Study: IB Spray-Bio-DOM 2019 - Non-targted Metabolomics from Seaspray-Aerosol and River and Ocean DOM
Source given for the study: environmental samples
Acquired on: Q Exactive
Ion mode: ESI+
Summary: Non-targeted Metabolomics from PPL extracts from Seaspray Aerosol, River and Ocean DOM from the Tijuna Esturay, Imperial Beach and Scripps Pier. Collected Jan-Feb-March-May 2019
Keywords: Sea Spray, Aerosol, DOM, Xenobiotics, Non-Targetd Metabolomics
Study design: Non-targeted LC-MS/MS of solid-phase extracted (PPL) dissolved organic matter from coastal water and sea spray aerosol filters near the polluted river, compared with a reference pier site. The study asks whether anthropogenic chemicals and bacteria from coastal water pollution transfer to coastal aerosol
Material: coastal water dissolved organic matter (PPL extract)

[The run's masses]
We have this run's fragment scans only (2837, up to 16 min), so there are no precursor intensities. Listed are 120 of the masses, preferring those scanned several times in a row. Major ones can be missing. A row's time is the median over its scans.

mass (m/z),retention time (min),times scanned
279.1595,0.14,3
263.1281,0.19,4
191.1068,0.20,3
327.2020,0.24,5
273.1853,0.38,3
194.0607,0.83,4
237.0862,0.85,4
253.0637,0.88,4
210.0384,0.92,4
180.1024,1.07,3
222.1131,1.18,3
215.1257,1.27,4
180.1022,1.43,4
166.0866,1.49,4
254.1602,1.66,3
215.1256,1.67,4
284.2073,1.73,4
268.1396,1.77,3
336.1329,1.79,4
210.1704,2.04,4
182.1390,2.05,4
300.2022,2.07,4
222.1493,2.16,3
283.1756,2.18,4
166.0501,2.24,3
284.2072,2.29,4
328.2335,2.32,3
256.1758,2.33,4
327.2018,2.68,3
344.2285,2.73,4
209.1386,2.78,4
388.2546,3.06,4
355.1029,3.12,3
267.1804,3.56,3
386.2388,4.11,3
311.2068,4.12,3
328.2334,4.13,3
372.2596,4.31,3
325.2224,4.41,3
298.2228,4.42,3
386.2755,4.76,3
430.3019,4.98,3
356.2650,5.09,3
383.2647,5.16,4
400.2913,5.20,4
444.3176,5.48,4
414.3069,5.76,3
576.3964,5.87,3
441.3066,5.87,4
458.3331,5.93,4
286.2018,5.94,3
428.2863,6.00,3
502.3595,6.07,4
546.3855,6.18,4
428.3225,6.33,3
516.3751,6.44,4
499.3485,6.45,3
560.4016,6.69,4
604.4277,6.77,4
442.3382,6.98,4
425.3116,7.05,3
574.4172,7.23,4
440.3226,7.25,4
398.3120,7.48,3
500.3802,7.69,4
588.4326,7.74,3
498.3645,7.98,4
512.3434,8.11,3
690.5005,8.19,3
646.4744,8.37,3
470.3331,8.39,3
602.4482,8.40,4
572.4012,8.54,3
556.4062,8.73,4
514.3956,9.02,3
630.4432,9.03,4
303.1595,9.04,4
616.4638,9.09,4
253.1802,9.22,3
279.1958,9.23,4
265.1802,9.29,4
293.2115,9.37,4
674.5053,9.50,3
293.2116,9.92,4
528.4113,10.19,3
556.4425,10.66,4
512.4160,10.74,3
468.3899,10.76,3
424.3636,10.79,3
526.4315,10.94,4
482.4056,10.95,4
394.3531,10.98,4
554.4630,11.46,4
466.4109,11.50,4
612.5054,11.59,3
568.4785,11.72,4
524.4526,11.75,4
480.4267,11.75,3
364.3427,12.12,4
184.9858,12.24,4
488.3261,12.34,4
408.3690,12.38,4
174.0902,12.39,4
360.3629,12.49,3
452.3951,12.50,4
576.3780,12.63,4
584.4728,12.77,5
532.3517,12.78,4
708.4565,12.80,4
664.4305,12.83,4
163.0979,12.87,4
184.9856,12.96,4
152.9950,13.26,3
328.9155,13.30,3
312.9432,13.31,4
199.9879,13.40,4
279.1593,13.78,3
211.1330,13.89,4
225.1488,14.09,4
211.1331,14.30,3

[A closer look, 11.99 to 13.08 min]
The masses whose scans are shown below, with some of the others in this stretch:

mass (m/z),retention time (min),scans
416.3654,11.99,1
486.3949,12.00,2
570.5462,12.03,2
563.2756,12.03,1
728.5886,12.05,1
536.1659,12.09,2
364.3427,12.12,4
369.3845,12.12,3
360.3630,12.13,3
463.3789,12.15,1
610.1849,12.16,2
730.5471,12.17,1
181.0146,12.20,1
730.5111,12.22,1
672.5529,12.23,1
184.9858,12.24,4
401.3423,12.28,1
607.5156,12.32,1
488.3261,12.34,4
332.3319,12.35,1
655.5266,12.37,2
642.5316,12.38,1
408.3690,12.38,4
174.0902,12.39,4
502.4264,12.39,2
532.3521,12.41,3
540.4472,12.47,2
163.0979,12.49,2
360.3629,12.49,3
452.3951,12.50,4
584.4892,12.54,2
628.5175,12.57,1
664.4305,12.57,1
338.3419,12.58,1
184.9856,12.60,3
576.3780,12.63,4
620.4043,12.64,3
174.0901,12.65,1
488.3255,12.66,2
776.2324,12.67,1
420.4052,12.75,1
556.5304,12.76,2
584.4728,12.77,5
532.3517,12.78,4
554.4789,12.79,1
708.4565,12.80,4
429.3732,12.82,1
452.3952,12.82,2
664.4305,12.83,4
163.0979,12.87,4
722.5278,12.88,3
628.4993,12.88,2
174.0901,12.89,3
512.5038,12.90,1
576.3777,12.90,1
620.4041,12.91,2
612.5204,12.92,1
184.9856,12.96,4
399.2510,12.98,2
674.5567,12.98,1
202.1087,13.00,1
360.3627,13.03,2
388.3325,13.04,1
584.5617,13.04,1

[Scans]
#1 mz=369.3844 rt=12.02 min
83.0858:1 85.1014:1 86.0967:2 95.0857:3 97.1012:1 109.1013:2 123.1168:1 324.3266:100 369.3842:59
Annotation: [M+H]+ of C23H48N2O; probably Stearamidopropyl dimethylamine, CCCCCCCCCCCCCCCCCC(=O)NCCCN(C)C or a near isomer. Likely class: Fatty Acyls.
Peaks:
369.3842 = C23H49N2O+ (precursor)
324.3266 = C21H42NO+ loss of C2H7N

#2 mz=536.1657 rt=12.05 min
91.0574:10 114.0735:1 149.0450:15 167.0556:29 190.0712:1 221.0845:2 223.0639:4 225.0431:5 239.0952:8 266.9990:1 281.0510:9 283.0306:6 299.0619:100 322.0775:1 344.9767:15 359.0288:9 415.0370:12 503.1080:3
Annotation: Likely siloxane background ion.

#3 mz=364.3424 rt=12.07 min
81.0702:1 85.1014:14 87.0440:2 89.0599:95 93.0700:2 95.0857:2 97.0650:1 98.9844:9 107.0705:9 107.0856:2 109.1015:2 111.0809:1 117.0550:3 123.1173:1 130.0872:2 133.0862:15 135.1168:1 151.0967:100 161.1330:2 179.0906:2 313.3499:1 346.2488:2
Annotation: Tentatively 2-[2-(2-tetradecoxyethoxy)ethoxy]ethanol, CCCCCCCCCCCCCCOCCOCCOCCO or a related isomer (C20H42O4, [M+NH4]+). Likely class: Organooxygen compounds.
Possible structures for C20H42O4 [M+NH4]+ (probability):
2-[2-(2-tetradecoxyethoxy)ethoxy]ethanol, CCCCCCCCCCCCCCOCCOCCOCCO, p=0.35
something else, p=0.65
Peaks:
151.0967 = C6H15O4+
107.0705 = C4H11O3+
85.1014 = C6H13+

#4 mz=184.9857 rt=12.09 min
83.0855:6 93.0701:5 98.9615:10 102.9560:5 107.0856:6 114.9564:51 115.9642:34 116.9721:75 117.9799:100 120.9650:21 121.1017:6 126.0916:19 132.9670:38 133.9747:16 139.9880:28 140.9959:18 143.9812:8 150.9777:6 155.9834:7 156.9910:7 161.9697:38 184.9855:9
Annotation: Likely inorganic or metal-containing ion.

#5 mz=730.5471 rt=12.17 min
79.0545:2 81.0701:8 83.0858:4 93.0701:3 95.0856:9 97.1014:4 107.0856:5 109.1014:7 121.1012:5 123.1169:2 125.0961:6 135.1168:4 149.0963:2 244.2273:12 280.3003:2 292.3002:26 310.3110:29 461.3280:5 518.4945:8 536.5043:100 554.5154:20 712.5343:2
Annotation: C40H76NO10+; most likely C40H75NO10 as [M+H]+. No structure assigned. Likely class: Sphingolipids.
Possible structures for C40H75NO10 [M+H]+ (probability):
CCCCCCC=CCCCCCCCCCC(O)C(COC1OC(C(=O)O)C(O)C(O)C1O)NC(=O)C(O)CCCCCCCCCCCC, p=0.45
something else, p=0.55
Peaks:
554.5154 = C34H68NO4+ loss of C6H8O6
536.5043 = C34H66NO3+ loss of C6H10O7
518.4945 = C34H64NO2+
310.3110 = C20H40NO+
292.3002 = C20H38N+
244.2273 = C14H30NO2+
135.1168 = C10H15+
125.0961 = C8H13O+
121.1012 = C9H13+
109.1014 = C8H13+
107.0856 = C8H11+
97.1014 = C7H13+
95.0856 = C7H11+
81.0701 = C6H9+

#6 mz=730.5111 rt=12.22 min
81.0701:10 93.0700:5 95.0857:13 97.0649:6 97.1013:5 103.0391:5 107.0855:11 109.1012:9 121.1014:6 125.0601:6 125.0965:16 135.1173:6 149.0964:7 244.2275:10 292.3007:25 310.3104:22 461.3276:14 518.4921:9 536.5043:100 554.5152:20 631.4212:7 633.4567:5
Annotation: The ion is C39H72NO11+.
Peaks:
633.4567 = C34H65O10+ loss of C5H7NO
631.4212 = C37H59O8+
554.5152 = C34H68NO4+ loss of C5H4O7
536.5043 = C34H66NO3+ loss of C5H6O8
310.3104 = C20H40NO+
292.3007 = C20H38N+
244.2275 = C14H30NO2+
149.0964 = C10H13O+
135.1173 = C10H15+
125.0965 = C8H13O+
125.0601 = C7H9O2+
121.1014 = C9H13+
109.1012 = C8H13+
107.0855 = C8H11+
103.0391 = C4H7O3+
97.1013 = C7H13+
97.0649 = C6H9O+
95.0857 = C7H11+
93.0700 = C7H9+
81.0701 = C6H9+

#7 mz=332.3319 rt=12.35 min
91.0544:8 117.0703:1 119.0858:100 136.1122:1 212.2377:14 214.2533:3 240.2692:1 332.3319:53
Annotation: The ion is C23H42N+. Likely class: Benzene and substituted derivatives.
Peaks:
332.3319 = C23H42N+ (precursor)
212.2377 = C14H30N+ loss of C9H12
119.0858 = C9H11+
91.0544 = C7H7+

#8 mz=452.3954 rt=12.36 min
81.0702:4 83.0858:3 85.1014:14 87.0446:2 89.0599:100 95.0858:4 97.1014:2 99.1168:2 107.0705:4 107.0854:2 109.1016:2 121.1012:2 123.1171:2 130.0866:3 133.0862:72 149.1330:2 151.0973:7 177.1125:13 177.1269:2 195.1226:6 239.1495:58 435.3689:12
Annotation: C24H54NO6+; most likely C24H50O6 as [M+NH4]+. No structure assigned. Likely class: Organooxygen compounds.
Possible structures for C24H50O6 [M+NH4]+ (probability):
CCCCCCCCCCCCCCOCCOCCOCCOCCOCCO, p=0.54
something else, p=0.46
Peaks:
435.3689 = C24H51O6+ loss of NH3
239.1495 = C10H23O6+
195.1226 = C8H19O5+
151.0973 = C6H15O4+
107.0705 = C4H11O3+
95.0858 = C7H11+
85.1014 = C6H13+
81.0702 = C6H9+

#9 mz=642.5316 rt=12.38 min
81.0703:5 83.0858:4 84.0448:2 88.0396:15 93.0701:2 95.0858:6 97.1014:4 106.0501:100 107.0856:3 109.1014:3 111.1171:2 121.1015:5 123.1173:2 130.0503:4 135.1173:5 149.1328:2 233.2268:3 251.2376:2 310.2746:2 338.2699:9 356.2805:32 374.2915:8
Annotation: The ion is C37H72NO7+.
Peaks:
374.2915 = C20H40NO5+
356.2805 = C20H38NO4+
338.2699 = C20H36NO3+
135.1173 = C10H15+
121.1015 = C9H13+
106.0501 = C3H8NO3+
97.1014 = C7H13+
95.0858 = C7H11+
88.0396 = C3H6NO2+
81.0703 = C6H9+

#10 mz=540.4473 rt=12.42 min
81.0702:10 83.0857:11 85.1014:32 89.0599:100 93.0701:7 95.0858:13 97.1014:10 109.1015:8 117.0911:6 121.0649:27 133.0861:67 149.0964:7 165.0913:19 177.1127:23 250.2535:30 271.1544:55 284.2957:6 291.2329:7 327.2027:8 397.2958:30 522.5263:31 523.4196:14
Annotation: The ion is C28H62NO8+. Likely class: Organooxygen compounds.
Peaks:
523.4196 = C28H59O8+ loss of NH3
327.2027 = C14H31O8+
291.2329 = C19H31O2+
284.2957 = C18H38NO+
271.1544 = C14H23O5+
250.2535 = C17H32N+
165.0913 = C10H13O2+
149.0964 = C10H13O+
121.0649 = C8H9O+
117.0911 = C6H13O2+
109.1015 = C8H13+
97.1014 = C7H13+
95.0858 = C7H11+
93.0701 = C7H9+
85.1014 = C6H13+
83.0857 = C6H11+
81.0702 = C6H9+

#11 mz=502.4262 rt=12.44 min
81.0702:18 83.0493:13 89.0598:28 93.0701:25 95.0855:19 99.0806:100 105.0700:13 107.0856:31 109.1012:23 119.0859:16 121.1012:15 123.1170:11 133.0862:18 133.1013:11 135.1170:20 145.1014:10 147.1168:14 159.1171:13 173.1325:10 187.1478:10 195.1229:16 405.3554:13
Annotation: C32H56NO3+; most likely C32H52O3 as [M+NH4]+. No structure assigned.
Peaks:
187.1478 = C14H19+
173.1325 = C13H17+
159.1171 = C12H15+
147.1168 = C11H15+
145.1014 = C11H13+
135.1170 = C10H15+
123.1170 = C9H15+
121.1012 = C9H13+
119.0859 = C9H11+
109.1012 = C8H13+
107.0856 = C8H11+
105.0700 = C8H9+
99.0806 = C6H11O+
95.0855 = C7H11+
93.0701 = C7H9+
83.0493 = C5H7O+
81.0702 = C6H9+

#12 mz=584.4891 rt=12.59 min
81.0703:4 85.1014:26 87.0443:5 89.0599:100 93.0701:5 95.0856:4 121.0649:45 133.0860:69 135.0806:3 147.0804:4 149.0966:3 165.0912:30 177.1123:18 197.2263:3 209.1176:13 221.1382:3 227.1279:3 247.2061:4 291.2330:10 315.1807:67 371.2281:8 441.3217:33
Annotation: C34H66NO6+; most likely C34H62O6 as [M+NH4]+. No structure assigned.
Peaks:
441.3217 = C25H45O6+ loss of C9H21N
315.1807 = C16H27O6+
291.2330 = C19H31O2+
247.2061 = C17H27O+
209.1176 = C12H17O3+
165.0912 = C10H13O2+
121.0649 = C8H9O+
93.0701 = C7H9+
87.0443 = C4H7O2+
85.1014 = C6H13+

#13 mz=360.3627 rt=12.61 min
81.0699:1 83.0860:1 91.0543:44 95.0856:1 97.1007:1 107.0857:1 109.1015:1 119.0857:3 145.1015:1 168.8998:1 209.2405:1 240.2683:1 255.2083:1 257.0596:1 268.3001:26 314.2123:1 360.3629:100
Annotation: [M]+ of C25H46N: Cetalkonium, CCCCCCCCCCCCCCCC[N+](C)(C)Cc1ccccc1, or an isomer much like it.
Peaks:
360.3629 = C25H46N+ (precursor)
268.3001 = C18H38N+ loss of C7H8
119.0857 = C9H11+
91.0543 = C7H7+

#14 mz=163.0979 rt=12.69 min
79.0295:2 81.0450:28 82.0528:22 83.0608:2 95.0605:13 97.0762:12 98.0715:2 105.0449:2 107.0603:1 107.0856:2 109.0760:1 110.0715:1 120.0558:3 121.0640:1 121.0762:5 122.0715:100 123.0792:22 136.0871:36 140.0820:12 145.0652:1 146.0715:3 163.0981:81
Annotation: The ion is C8H11N4+.
Peaks:
163.0981 = C8H11N4+ (precursor)
136.0871 = C7H10N3+ loss of HCN
123.0792 = C6H9N3+•
122.0715 = C6H8N3+ loss of C2H3N
121.0762 = C7H9N2+ loss of CH2N2
97.0762 = C5H9N2+ loss of C3H2N2
95.0605 = C5H7N2+ loss of C3H4N2
81.0450 = C4H5N2+ loss of C4H6N2

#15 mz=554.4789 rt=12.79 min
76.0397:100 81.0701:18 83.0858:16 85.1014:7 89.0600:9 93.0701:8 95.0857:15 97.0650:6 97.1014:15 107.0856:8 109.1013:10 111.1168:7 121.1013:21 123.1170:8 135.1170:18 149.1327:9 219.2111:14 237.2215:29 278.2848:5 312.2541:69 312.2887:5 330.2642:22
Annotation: The ion is C33H64NO5+. Likely class: Carboxylic acids and derivatives.
Peaks:
330.2642 = C18H36NO4+
312.2541 = C18H34NO3+
278.2848 = C19H36N+
237.2215 = C16H29O+
219.2111 = C16H27+
149.1327 = C11H17+
135.1170 = C10H15+
123.1170 = C9H15+
121.1013 = C9H13+
111.1168 = C8H15+
109.1013 = C8H13+
107.0856 = C8H11+
97.1014 = C7H13+
97.0650 = C6H9O+
95.0857 = C7H11+
93.0701 = C7H9+
85.1014 = C6H13+
83.0858 = C6H11+
81.0701 = C6H9+
76.0397 = C2H6NO2+

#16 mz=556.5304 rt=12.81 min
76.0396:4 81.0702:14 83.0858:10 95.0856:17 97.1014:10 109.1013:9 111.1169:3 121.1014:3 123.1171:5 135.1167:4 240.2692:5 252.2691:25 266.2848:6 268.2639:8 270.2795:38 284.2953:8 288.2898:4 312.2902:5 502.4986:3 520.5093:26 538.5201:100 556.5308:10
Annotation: C34H70NO4+; most likely C34H69NO4 as [M+H]+. No structure assigned. Likely class: Sphingolipids.
Peaks:
556.5308 = C34H70NO4+ (precursor)
538.5201 = C34H68NO3+ loss of H2O
520.5093 = C34H66NO2+ loss of 2 H2O
312.2902 = C19H38NO2+
288.2898 = C17H38NO2+
284.2953 = C18H38NO+
270.2795 = C17H36NO+
268.2639 = C17H34NO+
266.2848 = C18H36N+
252.2691 = C17H34N+
240.2692 = C16H34N+
123.1171 = C9H15+
109.1013 = C8H13+
97.1014 = C7H13+
95.0856 = C7H11+
83.0858 = C6H11+
81.0702 = C6H9+
76.0396 = C2H6NO2+

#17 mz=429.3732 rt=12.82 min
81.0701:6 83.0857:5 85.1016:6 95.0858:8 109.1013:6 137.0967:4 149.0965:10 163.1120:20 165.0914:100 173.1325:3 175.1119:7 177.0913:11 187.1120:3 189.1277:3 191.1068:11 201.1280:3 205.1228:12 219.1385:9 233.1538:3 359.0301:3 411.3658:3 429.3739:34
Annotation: The ion is C29H49O2+.
Peaks:
429.3739 = C29H49O2+ (precursor)
219.1385 = C14H19O2+
205.1228 = C13H17O2+
191.1068 = C12H15O2+
177.0913 = C11H13O2+
175.1119 = C12H15O+
165.0914 = C10H13O2+
163.1120 = C11H15O+
149.0965 = C10H13O+
137.0967 = C9H13O+
109.1013 = C8H13+
95.0858 = C7H11+
85.1016 = C6H13+
83.0857 = C6H11+
81.0701 = C6H9+

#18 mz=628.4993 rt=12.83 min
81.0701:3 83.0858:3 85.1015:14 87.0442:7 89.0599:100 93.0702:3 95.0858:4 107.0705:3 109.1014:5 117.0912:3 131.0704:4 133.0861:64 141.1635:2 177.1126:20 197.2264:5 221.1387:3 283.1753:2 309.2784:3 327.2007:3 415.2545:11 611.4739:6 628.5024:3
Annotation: The ion is C32H70NO10+. Likely class: Organooxygen compounds.
Peaks:
628.5024 = C32H70NO10+ (precursor)
611.4739 = C32H67O10+ loss of NH3
415.2545 = C18H39O10+
197.2264 = C14H29+
177.1126 = C8H17O4+
109.1014 = C8H13+
95.0858 = C7H11+
89.0599 = C4H9O2+
87.0442 = C4H7O2+
85.1015 = C6H13+

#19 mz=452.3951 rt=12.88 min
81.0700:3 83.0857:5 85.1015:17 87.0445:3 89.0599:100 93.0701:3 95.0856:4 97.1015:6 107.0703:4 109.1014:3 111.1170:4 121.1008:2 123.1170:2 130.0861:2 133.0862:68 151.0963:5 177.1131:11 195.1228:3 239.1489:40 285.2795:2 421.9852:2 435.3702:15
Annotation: C24H54NO6+; most likely C24H50O6 as [M+NH4]+. No structure assigned.
Possible structures for C24H50O6 [M+NH4]+ (probability):
CCCCCCCCCCCCCCOCCOCCOCCOCCOCCO, p=0.54
something else, p=0.46
Peaks:
239.1489 = C10H23O6+
151.0963 = C6H15O4+
107.0703 = C4H11O3+
97.1015 = C7H13+
85.1015 = C6H13+
83.0857 = C6H11+

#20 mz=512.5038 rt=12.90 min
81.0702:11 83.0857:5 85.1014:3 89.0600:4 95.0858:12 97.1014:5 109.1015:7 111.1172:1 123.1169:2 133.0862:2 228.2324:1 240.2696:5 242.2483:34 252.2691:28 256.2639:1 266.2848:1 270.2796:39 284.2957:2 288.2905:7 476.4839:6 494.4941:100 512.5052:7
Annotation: C32H66NO3+; most likely C32H65NO3 as [M+H]+. No structure assigned. Likely class: Sphingolipids.
Peaks:
512.5052 = C32H66NO3+ (precursor)
494.4941 = C32H64NO2+ loss of H2O
476.4839 = C32H62NO+ loss of 2 H2O
288.2905 = C17H38NO2+
270.2796 = C17H36NO+
252.2691 = C17H34N+
242.2483 = C15H32NO+
240.2696 = C16H34N+
109.1015 = C8H13+
97.1014 = C7H13+
95.0858 = C7H11+
83.0857 = C6H11+
81.0702 = C6H9+

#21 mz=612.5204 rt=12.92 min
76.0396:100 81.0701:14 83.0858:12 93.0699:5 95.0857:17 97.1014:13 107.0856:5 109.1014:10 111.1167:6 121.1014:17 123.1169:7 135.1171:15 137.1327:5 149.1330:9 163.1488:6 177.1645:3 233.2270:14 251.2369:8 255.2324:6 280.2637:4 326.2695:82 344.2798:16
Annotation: The ion is C36H70NO6+. Likely class: Carboxylic acids and derivatives.
Peaks:
344.2798 = C19H38NO4+
326.2695 = C19H36NO3+
280.2637 = C18H34NO+
255.2324 = C16H31O2+
251.2369 = C17H31O+
233.2270 = C17H29+
163.1488 = C12H19+
149.1330 = C11H17+
137.1327 = C10H17+
135.1171 = C10H15+
123.1169 = C9H15+
121.1014 = C9H13+
111.1167 = C8H15+
109.1014 = C8H13+
107.0856 = C8H11+
97.1014 = C7H13+
95.0857 = C7H11+
93.0699 = C7H9+
83.0858 = C6H11+
81.0701 = C6H9+
76.0396 = C2H6NO2+

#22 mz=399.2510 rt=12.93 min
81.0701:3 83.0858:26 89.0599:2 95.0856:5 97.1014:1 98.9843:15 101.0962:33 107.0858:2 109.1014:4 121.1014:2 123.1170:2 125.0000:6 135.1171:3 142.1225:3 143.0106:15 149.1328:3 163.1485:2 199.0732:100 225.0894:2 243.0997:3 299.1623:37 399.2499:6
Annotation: Formula C18H39O7P, ion [M+H]+. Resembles Tri(butoxyethyl)phosphate (CCCCOCCOP(=O)(OCCOCCCC)OCCOCCCC) but not peak for peak; possibly an isomer.
Peaks:
399.2499 = C18H40O7P+ (precursor)
299.1623 = C12H28O6P+ loss of C6H12O
243.0997 = C8H20O6P+ loss of C10H20O
225.0894 = C8H18O5P+ loss of C10H22O2
199.0732 = C6H16O5P+
143.0106 = C2H8O5P+
125.0000 = C2H6O4P+
101.0962 = C6H13O+
98.9843 = H4O4P+
83.0858 = C6H11+

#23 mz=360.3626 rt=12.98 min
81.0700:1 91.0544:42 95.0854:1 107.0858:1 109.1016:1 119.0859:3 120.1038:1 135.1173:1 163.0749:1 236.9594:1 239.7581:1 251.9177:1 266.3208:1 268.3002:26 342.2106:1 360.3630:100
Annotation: The ion is C25H46N+. Likely class: Benzene and substituted derivatives.
Peaks:
360.3630 = C25H46N+ (precursor)
268.3002 = C18H38N+ loss of C7H8
119.0859 = C9H11+
91.0544 = C7H7+

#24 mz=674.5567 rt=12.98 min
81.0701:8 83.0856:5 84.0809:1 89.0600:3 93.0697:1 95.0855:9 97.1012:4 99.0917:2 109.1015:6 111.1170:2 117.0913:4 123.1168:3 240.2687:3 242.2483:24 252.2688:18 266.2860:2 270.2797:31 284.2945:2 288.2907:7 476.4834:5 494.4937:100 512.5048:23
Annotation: C38H76NO8+; most likely C38H75NO8 as [M+H]+. No structure assigned. Likely class: Sphingolipids.
Peaks:
512.5048 = C32H66NO3+ loss of C6H10O5
494.4937 = C32H64NO2+ loss of C6H12O6
476.4834 = C32H62NO+ loss of C6H14O7
288.2907 = C17H38NO2+
270.2797 = C17H36NO+
252.2688 = C17H34N+
242.2483 = C15H32NO+
117.0913 = C6H13O2+
109.1015 = C8H13+
95.0855 = C7H11+
83.0856 = C6H11+
81.0701 = C6H9+

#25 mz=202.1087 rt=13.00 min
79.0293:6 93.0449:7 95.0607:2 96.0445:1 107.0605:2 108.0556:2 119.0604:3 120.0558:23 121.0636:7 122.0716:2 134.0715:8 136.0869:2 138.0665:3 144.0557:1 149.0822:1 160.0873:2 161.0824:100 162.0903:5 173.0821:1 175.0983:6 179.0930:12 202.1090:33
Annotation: The ion is C10H12N5+.
Peaks:
202.1090 = C10H12N5+ (precursor)
175.0983 = C9H11N4+ loss of HCN
161.0824 = C8H9N4+ loss of C2H3N
134.0715 = C7H8N3+ loss of C3H4N2
120.0558 = C6H6N3+ loss of C4H6N2
93.0449 = C5H5N2+ loss of C5H7N3
79.0293 = C4H3N2+ loss of C6H9N3

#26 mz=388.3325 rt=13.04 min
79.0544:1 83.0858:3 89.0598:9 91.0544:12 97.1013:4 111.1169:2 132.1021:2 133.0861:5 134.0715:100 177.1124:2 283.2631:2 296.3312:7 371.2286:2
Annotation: Best formula C24H41N3O as [M+H]+; not identified further.
Peaks:
134.0715 = C7H8N3+
91.0544 = C7H7+

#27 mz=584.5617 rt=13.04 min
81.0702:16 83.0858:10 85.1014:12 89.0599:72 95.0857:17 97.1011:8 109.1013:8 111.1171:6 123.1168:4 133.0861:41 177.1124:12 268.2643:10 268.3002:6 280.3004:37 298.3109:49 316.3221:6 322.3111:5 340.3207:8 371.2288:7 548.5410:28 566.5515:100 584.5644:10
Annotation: C36H74NO4+; most likely C36H73NO4 as [M+H]+. No structure assigned. Likely class: Sphingolipids.
Peaks:
584.5644 = C36H74NO4+ (precursor)
566.5515 = C36H72NO3+ loss of H2O
548.5410 = C36H70NO2+ loss of 2 H2O
340.3207 = C21H42NO2+
316.3221 = C19H42NO2+
298.3109 = C19H40NO+
280.3004 = C19H38N+
268.3002 = C18H38N+
268.2643 = C17H34NO+
123.1168 = C9H15+
111.1171 = C8H15+
109.1013 = C8H13+
97.1011 = C7H13+
95.0857 = C7H11+
85.1014 = C6H13+
83.0858 = C6H11+
81.0702 = C6H9+

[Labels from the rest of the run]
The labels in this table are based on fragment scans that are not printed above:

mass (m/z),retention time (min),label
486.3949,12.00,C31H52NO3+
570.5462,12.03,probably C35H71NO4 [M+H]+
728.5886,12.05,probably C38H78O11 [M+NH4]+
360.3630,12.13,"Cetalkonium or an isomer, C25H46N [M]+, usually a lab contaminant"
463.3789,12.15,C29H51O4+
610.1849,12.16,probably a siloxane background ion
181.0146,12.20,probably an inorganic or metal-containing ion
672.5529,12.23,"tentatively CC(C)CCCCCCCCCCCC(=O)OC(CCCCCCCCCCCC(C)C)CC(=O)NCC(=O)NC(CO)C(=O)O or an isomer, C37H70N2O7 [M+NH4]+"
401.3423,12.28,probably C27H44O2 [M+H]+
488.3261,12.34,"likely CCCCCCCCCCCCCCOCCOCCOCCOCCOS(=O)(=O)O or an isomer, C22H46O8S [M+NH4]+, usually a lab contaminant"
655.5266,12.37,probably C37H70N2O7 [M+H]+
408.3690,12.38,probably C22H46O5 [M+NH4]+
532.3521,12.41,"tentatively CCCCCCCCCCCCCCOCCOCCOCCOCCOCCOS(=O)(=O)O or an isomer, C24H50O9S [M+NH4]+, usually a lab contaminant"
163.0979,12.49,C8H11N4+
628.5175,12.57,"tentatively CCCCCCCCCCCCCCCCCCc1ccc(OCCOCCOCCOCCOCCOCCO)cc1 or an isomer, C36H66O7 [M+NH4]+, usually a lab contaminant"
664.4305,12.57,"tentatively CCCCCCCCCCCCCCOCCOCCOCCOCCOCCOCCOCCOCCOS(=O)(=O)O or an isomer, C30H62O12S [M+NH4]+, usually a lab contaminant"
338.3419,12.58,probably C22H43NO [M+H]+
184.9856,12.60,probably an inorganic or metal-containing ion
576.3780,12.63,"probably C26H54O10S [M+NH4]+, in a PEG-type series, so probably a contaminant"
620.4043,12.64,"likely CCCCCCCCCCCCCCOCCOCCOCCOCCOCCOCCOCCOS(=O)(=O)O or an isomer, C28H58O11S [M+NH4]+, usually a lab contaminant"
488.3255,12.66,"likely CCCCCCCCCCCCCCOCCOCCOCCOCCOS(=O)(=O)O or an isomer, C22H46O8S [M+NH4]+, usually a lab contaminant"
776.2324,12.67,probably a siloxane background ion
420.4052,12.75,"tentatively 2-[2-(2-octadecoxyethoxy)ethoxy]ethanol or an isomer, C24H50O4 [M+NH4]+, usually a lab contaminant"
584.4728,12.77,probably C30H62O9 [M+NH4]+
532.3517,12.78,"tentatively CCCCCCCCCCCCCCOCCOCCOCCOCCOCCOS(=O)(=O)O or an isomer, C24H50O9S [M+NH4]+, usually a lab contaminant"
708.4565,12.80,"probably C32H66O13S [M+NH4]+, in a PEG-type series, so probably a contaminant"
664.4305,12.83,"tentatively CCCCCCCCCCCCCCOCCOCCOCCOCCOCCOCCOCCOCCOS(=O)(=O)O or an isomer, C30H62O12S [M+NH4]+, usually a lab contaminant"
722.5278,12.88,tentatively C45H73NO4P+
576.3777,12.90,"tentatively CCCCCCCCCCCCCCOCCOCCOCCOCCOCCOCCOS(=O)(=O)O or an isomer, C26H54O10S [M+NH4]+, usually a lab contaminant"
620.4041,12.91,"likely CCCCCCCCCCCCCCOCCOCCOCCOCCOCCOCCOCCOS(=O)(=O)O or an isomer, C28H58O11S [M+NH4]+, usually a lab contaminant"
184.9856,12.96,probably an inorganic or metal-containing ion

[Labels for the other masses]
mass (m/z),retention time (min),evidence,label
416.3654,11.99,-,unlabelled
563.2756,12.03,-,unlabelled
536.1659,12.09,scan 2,probably a siloxane background ion
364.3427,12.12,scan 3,"tentatively 2-[2-(2-tetradecoxyethoxy)ethoxy]ethanol or an isomer, C20H42O4 [M+NH4]+, usually a lab contaminant"
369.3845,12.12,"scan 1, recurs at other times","likely Stearamidopropyl dimethylamine or an isomer, C23H48N2O [M+H]+, usually a lab contaminant (perhaps background, or a peak's tail)"
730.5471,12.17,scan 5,probably C40H75NO10 [M+H]+
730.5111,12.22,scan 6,C39H72NO11+
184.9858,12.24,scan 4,probably an inorganic or metal-containing ion
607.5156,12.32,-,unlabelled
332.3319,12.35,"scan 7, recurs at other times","C23H42N+ (perhaps background, or a peak's tail)"
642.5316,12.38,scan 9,C37H72NO7+
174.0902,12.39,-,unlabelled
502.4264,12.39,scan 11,probably C32H52O3 [M+NH4]+
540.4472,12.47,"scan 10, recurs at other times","C28H62NO8+ (perhaps background, or a peak's tail)"
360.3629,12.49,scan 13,"Cetalkonium or an isomer, C25H46N [M]+, usually a lab contaminant"
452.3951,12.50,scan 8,probably C24H50O6 [M+NH4]+
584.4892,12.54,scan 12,probably C34H62O6 [M+NH4]+
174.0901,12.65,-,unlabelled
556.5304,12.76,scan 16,probably C34H69NO4 [M+H]+
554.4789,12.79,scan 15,C33H64NO5+
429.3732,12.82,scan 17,C29H49O2+
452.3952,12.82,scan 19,probably C24H50O6 [M+NH4]+
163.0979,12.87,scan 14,C8H11N4+
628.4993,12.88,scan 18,C32H70NO10+
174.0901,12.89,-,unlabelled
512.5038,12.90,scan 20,probably C32H65NO3 [M+H]+
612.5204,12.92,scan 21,C36H70NO6+
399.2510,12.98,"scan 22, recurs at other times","tentatively Tri(butoxyethyl)phosphate or an isomer, C18H39O7P [M+H]+, usually a lab contaminant (perhaps background, or a peak's tail)"
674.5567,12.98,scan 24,probably C38H75NO8 [M+H]+
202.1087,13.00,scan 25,C10H12N5+
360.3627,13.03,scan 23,C25H46N+
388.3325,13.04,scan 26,probably C24H41N3O [M+H]+
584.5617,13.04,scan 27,probably C36H73NO4 [M+H]+